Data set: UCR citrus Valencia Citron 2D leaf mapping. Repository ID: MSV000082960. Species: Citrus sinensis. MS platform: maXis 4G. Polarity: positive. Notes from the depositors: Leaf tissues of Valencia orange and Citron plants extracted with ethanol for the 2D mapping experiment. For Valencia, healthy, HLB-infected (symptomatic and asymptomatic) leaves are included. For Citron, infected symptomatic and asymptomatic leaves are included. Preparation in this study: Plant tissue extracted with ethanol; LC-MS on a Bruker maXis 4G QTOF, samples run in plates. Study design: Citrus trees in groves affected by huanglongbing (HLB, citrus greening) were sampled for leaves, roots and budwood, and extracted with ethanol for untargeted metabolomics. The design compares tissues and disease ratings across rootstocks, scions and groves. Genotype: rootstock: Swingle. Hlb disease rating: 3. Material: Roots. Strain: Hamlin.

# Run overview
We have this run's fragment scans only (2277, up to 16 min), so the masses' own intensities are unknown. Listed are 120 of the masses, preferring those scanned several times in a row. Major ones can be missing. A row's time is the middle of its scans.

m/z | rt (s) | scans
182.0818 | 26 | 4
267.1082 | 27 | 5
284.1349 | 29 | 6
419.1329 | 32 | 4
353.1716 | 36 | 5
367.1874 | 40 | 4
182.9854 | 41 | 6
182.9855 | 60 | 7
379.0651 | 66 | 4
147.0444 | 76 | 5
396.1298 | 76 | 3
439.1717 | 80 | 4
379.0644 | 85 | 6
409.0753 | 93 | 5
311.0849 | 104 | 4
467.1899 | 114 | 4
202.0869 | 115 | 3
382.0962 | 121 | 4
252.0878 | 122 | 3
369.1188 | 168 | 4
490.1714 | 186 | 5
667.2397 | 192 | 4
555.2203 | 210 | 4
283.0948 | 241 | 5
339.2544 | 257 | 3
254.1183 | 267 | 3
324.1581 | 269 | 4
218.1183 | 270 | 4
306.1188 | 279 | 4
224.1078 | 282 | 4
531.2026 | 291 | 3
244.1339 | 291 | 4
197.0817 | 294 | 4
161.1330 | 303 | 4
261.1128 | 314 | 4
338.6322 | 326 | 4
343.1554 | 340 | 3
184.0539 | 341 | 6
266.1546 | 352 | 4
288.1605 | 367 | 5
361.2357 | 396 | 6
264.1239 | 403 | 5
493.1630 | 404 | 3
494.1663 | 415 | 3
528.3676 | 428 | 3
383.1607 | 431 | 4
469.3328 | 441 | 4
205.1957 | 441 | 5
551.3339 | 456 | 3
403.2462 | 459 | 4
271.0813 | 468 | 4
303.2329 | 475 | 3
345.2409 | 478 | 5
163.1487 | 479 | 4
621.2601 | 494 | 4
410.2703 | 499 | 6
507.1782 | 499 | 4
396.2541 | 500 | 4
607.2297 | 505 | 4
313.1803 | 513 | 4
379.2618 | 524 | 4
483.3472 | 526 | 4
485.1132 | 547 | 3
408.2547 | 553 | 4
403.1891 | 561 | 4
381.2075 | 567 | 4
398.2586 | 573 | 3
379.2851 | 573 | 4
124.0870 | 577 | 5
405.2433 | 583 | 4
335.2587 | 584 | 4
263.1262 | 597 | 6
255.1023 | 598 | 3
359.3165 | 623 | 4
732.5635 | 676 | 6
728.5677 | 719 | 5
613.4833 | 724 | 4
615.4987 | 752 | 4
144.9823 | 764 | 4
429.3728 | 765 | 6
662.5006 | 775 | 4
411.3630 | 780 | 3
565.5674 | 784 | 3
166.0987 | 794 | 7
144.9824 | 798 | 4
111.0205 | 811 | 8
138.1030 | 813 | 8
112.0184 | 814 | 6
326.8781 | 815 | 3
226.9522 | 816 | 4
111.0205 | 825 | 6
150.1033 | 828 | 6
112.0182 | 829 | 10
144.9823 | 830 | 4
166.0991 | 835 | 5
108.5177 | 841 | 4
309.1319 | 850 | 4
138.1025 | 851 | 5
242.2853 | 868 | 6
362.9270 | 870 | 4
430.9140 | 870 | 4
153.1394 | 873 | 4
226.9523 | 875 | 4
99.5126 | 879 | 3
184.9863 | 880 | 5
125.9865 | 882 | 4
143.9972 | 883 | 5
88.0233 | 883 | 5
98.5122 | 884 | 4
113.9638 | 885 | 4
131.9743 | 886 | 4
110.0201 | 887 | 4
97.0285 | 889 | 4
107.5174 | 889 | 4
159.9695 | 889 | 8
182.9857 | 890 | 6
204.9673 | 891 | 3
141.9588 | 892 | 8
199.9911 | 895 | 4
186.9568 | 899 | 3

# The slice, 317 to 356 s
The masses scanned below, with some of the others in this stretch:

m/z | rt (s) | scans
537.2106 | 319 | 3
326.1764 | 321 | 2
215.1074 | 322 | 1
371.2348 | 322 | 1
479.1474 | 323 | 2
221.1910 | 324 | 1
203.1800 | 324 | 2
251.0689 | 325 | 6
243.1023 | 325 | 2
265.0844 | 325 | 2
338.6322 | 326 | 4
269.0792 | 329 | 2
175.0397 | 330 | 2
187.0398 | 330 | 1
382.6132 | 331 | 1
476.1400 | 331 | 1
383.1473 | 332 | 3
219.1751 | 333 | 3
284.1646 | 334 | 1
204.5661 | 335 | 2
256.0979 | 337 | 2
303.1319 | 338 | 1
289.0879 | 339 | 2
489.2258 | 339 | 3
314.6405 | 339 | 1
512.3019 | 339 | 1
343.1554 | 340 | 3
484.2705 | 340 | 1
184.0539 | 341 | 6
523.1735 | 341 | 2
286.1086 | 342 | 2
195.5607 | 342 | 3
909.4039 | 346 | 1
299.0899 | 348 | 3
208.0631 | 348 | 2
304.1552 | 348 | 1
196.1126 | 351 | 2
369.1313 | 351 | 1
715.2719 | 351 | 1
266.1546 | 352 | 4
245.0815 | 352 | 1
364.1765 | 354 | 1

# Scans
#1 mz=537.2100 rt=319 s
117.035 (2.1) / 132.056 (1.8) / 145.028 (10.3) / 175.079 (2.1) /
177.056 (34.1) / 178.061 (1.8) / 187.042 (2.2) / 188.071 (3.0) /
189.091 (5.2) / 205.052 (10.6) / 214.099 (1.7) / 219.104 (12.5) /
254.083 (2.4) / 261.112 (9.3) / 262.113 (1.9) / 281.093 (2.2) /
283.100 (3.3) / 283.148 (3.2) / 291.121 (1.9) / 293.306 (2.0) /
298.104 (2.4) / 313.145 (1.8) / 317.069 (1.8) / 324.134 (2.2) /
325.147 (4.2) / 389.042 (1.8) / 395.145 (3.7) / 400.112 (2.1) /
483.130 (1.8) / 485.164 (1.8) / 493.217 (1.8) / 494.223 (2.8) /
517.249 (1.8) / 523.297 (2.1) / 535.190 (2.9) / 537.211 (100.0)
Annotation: Best ion formula, uncertain: C28H34NaO9+. This ion alone may not settle the call.
Peak formulas, by exact mass:
  537.211: precursor
  313.145: C19H21O4+
  291.121: C14H20NaO5+
  283.148: C22H19+
  261.112: C15H17O4+
  189.091: C12H13O2+
  177.056: C10H9O3+

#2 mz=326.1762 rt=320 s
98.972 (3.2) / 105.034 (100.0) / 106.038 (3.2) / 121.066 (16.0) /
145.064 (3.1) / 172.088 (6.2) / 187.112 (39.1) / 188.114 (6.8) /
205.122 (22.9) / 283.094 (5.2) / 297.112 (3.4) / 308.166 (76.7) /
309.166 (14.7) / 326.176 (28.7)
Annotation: C20H24NO3+; most likely C20H23NO3 as [M+H]+. No structure assigned.
Peak formulas, by exact mass:
  326.176: precursor
  308.166: C20H22NO2+
  205.122: C13H17O2+
  187.112: C13H15O+
  105.034: C7H5O+

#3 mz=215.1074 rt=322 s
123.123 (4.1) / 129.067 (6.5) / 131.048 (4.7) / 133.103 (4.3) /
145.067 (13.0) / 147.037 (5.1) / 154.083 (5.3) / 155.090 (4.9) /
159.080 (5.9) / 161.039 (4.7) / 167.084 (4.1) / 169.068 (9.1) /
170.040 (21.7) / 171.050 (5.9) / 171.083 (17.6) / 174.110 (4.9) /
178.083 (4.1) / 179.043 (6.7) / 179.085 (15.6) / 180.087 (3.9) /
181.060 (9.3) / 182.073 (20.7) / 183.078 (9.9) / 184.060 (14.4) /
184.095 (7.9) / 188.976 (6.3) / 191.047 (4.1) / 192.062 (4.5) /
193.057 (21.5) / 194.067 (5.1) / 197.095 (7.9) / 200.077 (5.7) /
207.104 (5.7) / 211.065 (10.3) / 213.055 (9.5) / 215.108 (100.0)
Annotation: Best ion formula, uncertain: C14H15O2+.

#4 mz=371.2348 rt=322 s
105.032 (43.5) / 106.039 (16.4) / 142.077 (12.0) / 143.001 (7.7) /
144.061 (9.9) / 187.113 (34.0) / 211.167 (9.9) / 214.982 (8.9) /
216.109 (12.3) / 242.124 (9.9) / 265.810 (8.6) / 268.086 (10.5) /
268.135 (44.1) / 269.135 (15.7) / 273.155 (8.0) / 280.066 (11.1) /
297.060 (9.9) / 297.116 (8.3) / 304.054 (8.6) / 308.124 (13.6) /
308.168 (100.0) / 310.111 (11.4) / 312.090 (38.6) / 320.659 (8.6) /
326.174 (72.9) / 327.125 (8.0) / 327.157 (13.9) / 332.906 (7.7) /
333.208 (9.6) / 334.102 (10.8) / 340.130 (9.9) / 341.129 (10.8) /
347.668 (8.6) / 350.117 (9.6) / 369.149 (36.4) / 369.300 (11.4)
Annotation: Best ion formula, uncertain: C22H31N2O3+. A better scan would help confirm this. Some main peaks are unassigned, so the spectrum may be mixed.

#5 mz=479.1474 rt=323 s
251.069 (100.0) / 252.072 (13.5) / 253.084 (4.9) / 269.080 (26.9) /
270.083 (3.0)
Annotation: Composition C28H24NaO6+; not identified further. Class: Coumarins and derivatives.
Peak formulas, by exact mass:
  269.080: C14H14NaO4+
  253.084: C14H14NaO3+
  251.069: C14H12NaO3+

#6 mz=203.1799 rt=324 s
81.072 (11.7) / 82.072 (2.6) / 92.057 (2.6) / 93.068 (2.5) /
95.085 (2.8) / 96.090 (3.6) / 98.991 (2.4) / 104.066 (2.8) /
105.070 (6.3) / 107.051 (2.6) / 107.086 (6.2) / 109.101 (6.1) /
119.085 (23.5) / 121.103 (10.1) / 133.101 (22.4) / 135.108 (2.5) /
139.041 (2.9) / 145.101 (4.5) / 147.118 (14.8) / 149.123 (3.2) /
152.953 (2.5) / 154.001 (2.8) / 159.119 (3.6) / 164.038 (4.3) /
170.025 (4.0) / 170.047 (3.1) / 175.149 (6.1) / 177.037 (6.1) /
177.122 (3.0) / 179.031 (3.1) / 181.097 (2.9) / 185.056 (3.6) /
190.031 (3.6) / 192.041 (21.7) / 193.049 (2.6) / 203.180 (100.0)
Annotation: Composition C15H23+; not identified further.

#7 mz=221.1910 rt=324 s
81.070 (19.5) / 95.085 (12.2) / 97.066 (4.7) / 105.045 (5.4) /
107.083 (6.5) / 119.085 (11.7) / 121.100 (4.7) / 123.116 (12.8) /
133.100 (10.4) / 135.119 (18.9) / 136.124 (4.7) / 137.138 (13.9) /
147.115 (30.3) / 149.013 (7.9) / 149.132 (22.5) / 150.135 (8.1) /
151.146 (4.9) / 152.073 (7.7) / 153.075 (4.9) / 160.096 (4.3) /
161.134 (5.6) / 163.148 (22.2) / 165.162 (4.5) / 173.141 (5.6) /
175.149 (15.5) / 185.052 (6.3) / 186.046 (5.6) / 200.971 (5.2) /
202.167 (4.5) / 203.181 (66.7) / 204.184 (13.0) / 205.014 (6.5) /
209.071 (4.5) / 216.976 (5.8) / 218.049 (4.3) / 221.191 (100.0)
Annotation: Composition C15H25O+; not identified further.
Peak formulas, by exact mass:
  221.191: precursor
  203.181: C15H23+
  175.149: C13H19+
  163.148: C12H19+
  123.116: C9H15+
  119.085: C9H11+
  97.066: C6H9O+
  95.085: C7H11+
  81.070: C6H9+

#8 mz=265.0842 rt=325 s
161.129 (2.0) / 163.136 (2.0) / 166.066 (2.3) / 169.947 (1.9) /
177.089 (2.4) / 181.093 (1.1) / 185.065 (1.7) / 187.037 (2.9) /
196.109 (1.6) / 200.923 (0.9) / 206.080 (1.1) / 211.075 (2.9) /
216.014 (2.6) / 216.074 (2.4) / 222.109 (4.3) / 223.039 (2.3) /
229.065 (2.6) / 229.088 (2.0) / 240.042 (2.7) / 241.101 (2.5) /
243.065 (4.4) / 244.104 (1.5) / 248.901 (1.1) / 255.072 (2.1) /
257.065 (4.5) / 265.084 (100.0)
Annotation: Composition C15H14NaO3+; not identified further. This ion alone may not settle the call.

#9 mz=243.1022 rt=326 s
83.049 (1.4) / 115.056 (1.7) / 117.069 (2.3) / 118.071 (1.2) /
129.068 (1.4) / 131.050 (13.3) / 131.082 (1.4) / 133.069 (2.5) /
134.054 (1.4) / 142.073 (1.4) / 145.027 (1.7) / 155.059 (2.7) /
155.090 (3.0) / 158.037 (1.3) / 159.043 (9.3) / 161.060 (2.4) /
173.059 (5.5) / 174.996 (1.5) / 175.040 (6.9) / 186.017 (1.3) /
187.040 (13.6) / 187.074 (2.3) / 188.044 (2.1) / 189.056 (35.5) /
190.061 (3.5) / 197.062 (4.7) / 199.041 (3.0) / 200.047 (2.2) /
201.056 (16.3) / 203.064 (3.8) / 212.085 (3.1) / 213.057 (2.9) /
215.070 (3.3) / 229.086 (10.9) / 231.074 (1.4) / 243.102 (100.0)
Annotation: Composition C15H15O3+; not identified further. A better scan would help confirm this.

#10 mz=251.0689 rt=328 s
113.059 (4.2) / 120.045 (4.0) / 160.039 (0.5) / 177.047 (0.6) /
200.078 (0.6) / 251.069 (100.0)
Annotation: Composition C14H12NaO3+; not identified further. This ion alone may not settle the call.

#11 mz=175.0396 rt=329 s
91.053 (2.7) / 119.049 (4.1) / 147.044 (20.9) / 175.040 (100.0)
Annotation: Composition C10H7O3+; not identified further.
Peak formulas, by exact mass:
  175.040: precursor
  147.044: C9H7O2+
  119.049: C8H7O+

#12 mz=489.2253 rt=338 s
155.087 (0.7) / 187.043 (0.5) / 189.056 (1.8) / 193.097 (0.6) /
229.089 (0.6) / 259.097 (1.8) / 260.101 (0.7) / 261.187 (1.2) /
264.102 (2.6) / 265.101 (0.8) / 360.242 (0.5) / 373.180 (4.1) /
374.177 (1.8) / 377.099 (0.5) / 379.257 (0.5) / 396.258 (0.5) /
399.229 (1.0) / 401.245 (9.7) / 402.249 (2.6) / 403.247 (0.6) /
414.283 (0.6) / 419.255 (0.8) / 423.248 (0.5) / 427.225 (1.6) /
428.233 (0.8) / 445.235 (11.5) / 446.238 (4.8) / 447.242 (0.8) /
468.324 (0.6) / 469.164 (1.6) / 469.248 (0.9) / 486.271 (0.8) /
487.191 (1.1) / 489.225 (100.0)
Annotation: C28H34NaO6+; most likely C28H34O6 as [M+Na]+. No structure assigned.
Peak formulas, by exact mass:
  489.225: precursor
  445.235: C27H34NaO4+
  427.225: C27H32NaO3+
  401.245: C26H34NaO2+
  399.229: C26H32NaO2+
  377.099: C20H18NaO6+
  373.180: C25H25O3+
  265.101: C21H13+
  259.097: C15H15O4+
  189.056: C11H9O3+

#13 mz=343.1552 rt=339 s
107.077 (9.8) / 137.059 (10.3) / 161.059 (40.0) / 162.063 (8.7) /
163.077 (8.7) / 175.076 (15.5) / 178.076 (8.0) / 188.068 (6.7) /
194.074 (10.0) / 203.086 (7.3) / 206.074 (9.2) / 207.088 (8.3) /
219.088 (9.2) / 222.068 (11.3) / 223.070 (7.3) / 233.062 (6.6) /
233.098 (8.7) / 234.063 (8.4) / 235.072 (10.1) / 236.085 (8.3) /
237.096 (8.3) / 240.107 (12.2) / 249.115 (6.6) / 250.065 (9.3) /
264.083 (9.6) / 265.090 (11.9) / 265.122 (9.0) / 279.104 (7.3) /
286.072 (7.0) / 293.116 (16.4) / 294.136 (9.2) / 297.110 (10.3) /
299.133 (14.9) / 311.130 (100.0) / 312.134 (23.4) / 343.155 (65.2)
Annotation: Composition C20H23O5+; not identified further. A better scan would help confirm this.

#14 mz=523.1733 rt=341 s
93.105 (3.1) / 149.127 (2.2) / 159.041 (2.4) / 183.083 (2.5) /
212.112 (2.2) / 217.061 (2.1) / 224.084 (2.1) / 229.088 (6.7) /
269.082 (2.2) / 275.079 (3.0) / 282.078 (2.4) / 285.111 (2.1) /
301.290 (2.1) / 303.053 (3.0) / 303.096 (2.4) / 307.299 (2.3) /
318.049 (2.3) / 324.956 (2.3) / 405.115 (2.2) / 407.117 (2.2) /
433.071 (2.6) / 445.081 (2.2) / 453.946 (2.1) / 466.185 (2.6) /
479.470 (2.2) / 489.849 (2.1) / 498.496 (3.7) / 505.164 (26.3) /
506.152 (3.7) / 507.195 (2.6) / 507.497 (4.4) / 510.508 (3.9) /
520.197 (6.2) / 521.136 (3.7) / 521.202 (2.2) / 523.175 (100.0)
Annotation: Best ion formula, uncertain: C30H28NaO7+. A better scan would help confirm this.

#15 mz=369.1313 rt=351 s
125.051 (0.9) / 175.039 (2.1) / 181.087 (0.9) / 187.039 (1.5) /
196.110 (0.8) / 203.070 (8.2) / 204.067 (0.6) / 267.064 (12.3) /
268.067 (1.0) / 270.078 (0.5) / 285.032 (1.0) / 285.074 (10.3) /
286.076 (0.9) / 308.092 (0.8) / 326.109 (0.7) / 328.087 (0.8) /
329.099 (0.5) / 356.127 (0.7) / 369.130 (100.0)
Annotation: C19H22NaO6+; most likely C19H22O6 as [M+Na]+. No structure assigned. Class: Coumarins and derivatives.
Peak formulas, by exact mass:
  369.130: precursor
  285.074: C14H14NaO5+
  267.064: C14H12NaO4+
  203.070: C12H11O3+
  187.039: C11H7O3+
  181.087: C10H13O3+
  175.039: C10H7O3+
Chance of each structure for C19H22O6 [M+Na]+:
  CCC(C)C(=O)OC1c2c(ccc3ccc(=O)oc23)OC(C)(C)C1O 0.08
  CC(C)CC(=O)OC1c2c(ccc3ccc(=O)oc23)OC(C)(C)C1O 0.04
  CCC(C)C(=O)OC1C(O)c2c(ccc3ccc(=O)oc23)OC1(C)C 0.04
  none of these 0.84

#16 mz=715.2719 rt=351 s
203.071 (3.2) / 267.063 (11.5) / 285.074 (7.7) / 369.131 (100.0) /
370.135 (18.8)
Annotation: Appears at about the same time as scan 15, and together they fit one molecule, C19H22O6, as [M+Na]+ there and [2M+Na]+ here. The ion is then C38H44NaO12+.
Peak formulas, by exact mass:
  369.131: C19H22NaO6+
  285.074: C14H14NaO5+
  267.063: C14H12NaO4+

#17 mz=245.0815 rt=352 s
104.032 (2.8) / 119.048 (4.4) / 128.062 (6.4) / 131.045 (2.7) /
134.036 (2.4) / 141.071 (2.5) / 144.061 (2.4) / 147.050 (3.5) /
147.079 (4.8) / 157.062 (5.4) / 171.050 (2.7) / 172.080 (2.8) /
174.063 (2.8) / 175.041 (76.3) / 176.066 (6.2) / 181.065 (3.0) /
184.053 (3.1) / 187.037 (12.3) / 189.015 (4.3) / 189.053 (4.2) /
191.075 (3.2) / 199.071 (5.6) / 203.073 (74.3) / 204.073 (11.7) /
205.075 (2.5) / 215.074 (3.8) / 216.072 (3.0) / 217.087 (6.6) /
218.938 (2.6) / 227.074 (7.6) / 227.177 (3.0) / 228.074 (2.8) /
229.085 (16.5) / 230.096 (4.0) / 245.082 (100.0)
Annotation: Composition C14H13O4+; not identified further. A better scan would help confirm this.

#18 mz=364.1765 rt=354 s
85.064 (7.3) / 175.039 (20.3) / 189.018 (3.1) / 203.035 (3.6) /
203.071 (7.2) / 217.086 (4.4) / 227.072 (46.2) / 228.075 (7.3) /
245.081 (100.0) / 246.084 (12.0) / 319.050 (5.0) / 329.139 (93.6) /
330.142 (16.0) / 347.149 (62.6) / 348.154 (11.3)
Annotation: Appears at about the same time as scan 15, and together they fit one molecule, C19H22O6, as [M+Na]+ there and [M+NH4]+ here. Tentatively CC(C)CC(=O)OC1C(O)c2c(ccc3ccc(=O)oc23)OC1(C)C or a related isomer (C19H22O6, [M+NH4]+). Class: Coumarins and derivatives.
Peak formulas, by exact mass:
  347.149: C19H23O6+
  329.139: C19H21O5+
  245.081: C14H13O4+
  217.086: C13H13O3+
  203.071: C12H11O3+
  175.039: C10H7O3+
  85.064: C5H9O+
Chance of each structure for C19H22O6 [M+NH4]+:
  CC(C)CC(=O)OC1C(O)c2c(ccc3ccc(=O)oc23)OC1(C)C 0.34
  CC(C)CC(=O)OC1c2c(ccc3ccc(=O)oc23)OC(C)(C)C1O 0.08
  CCC(C)C(=O)OC1C(O)c2c(ccc3ccc(=O)oc23)OC1(C)C 0.06
  CCC(C)C(=O)OC1c2c(ccc3ccc(=O)oc23)OC(C)(C)C1O 0.03
  none of these 0.49

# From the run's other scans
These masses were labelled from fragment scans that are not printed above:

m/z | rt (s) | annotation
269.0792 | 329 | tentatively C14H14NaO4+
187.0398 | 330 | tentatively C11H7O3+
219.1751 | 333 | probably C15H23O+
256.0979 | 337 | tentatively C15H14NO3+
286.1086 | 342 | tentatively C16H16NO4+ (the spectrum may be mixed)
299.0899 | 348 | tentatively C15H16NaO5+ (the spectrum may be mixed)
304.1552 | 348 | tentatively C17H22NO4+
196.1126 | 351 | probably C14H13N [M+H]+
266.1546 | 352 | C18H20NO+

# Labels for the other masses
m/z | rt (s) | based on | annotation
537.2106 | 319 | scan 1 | tentatively C28H34NaO9+
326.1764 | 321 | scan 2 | probably C20H23NO3 [M+H]+
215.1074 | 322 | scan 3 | tentatively C14H15O2+
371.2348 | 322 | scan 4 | tentatively C22H31N2O3+ (the spectrum may be mixed)
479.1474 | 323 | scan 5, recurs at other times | C28H24NaO6+ (perhaps background, or a peak's tail)
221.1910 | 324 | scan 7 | C15H25O+
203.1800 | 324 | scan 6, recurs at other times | probably C15H23+ (perhaps background, or a peak's tail)
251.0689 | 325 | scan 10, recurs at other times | probably C14H12NaO3+ (perhaps background, or a peak's tail)
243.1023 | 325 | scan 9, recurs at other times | probably C15H15O3+ (perhaps background, or a peak's tail)
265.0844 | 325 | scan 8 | probably C15H14NaO3+
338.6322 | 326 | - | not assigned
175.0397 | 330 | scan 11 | C10H7O3+
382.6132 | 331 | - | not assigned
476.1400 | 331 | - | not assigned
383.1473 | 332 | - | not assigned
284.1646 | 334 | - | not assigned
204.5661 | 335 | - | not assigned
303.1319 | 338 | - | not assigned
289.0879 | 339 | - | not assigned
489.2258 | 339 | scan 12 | probably C28H34O6 [M+Na]+
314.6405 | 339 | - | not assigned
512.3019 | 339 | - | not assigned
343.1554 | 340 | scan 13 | probably C20H23O5+
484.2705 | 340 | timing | probably [M+NH4]+ of the molecule that gives 489.2258 (C28H34O6)
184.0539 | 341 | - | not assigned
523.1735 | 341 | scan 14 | tentatively C30H28NaO7+
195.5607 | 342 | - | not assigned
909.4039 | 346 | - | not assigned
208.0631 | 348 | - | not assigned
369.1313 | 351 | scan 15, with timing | probably [M+Na]+ of the molecule that gives 364.1765 (C19H22O6)
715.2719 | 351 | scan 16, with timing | probably [2M+Na]+ of the molecule that gives 364.1765 (C19H22O6)
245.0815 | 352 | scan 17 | probably C14H13O4+
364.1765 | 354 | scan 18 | tentatively CC(C)CC(=O)OC1C(O)c2c(ccc3ccc(=O)oc23)OC1(C)C or an isomer, C19H22O6 [M+NH4]+

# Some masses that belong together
- At 339 s, 2 masses probably come from one molecule, C28H34O6: 489.2258 [M+Na]+ and 484.2705 [M+NH4]+.
- At 354 s, 3 masses probably come from one molecule, tentatively CC(C)CC(=O)OC1C(O)c2c(ccc3ccc(=O)oc23)OC1(C)C or an isomer (C19H22O6): 364.1765 [M+NH4]+, 369.1313 [M+Na]+ and 715.2719 [2M+Na]+.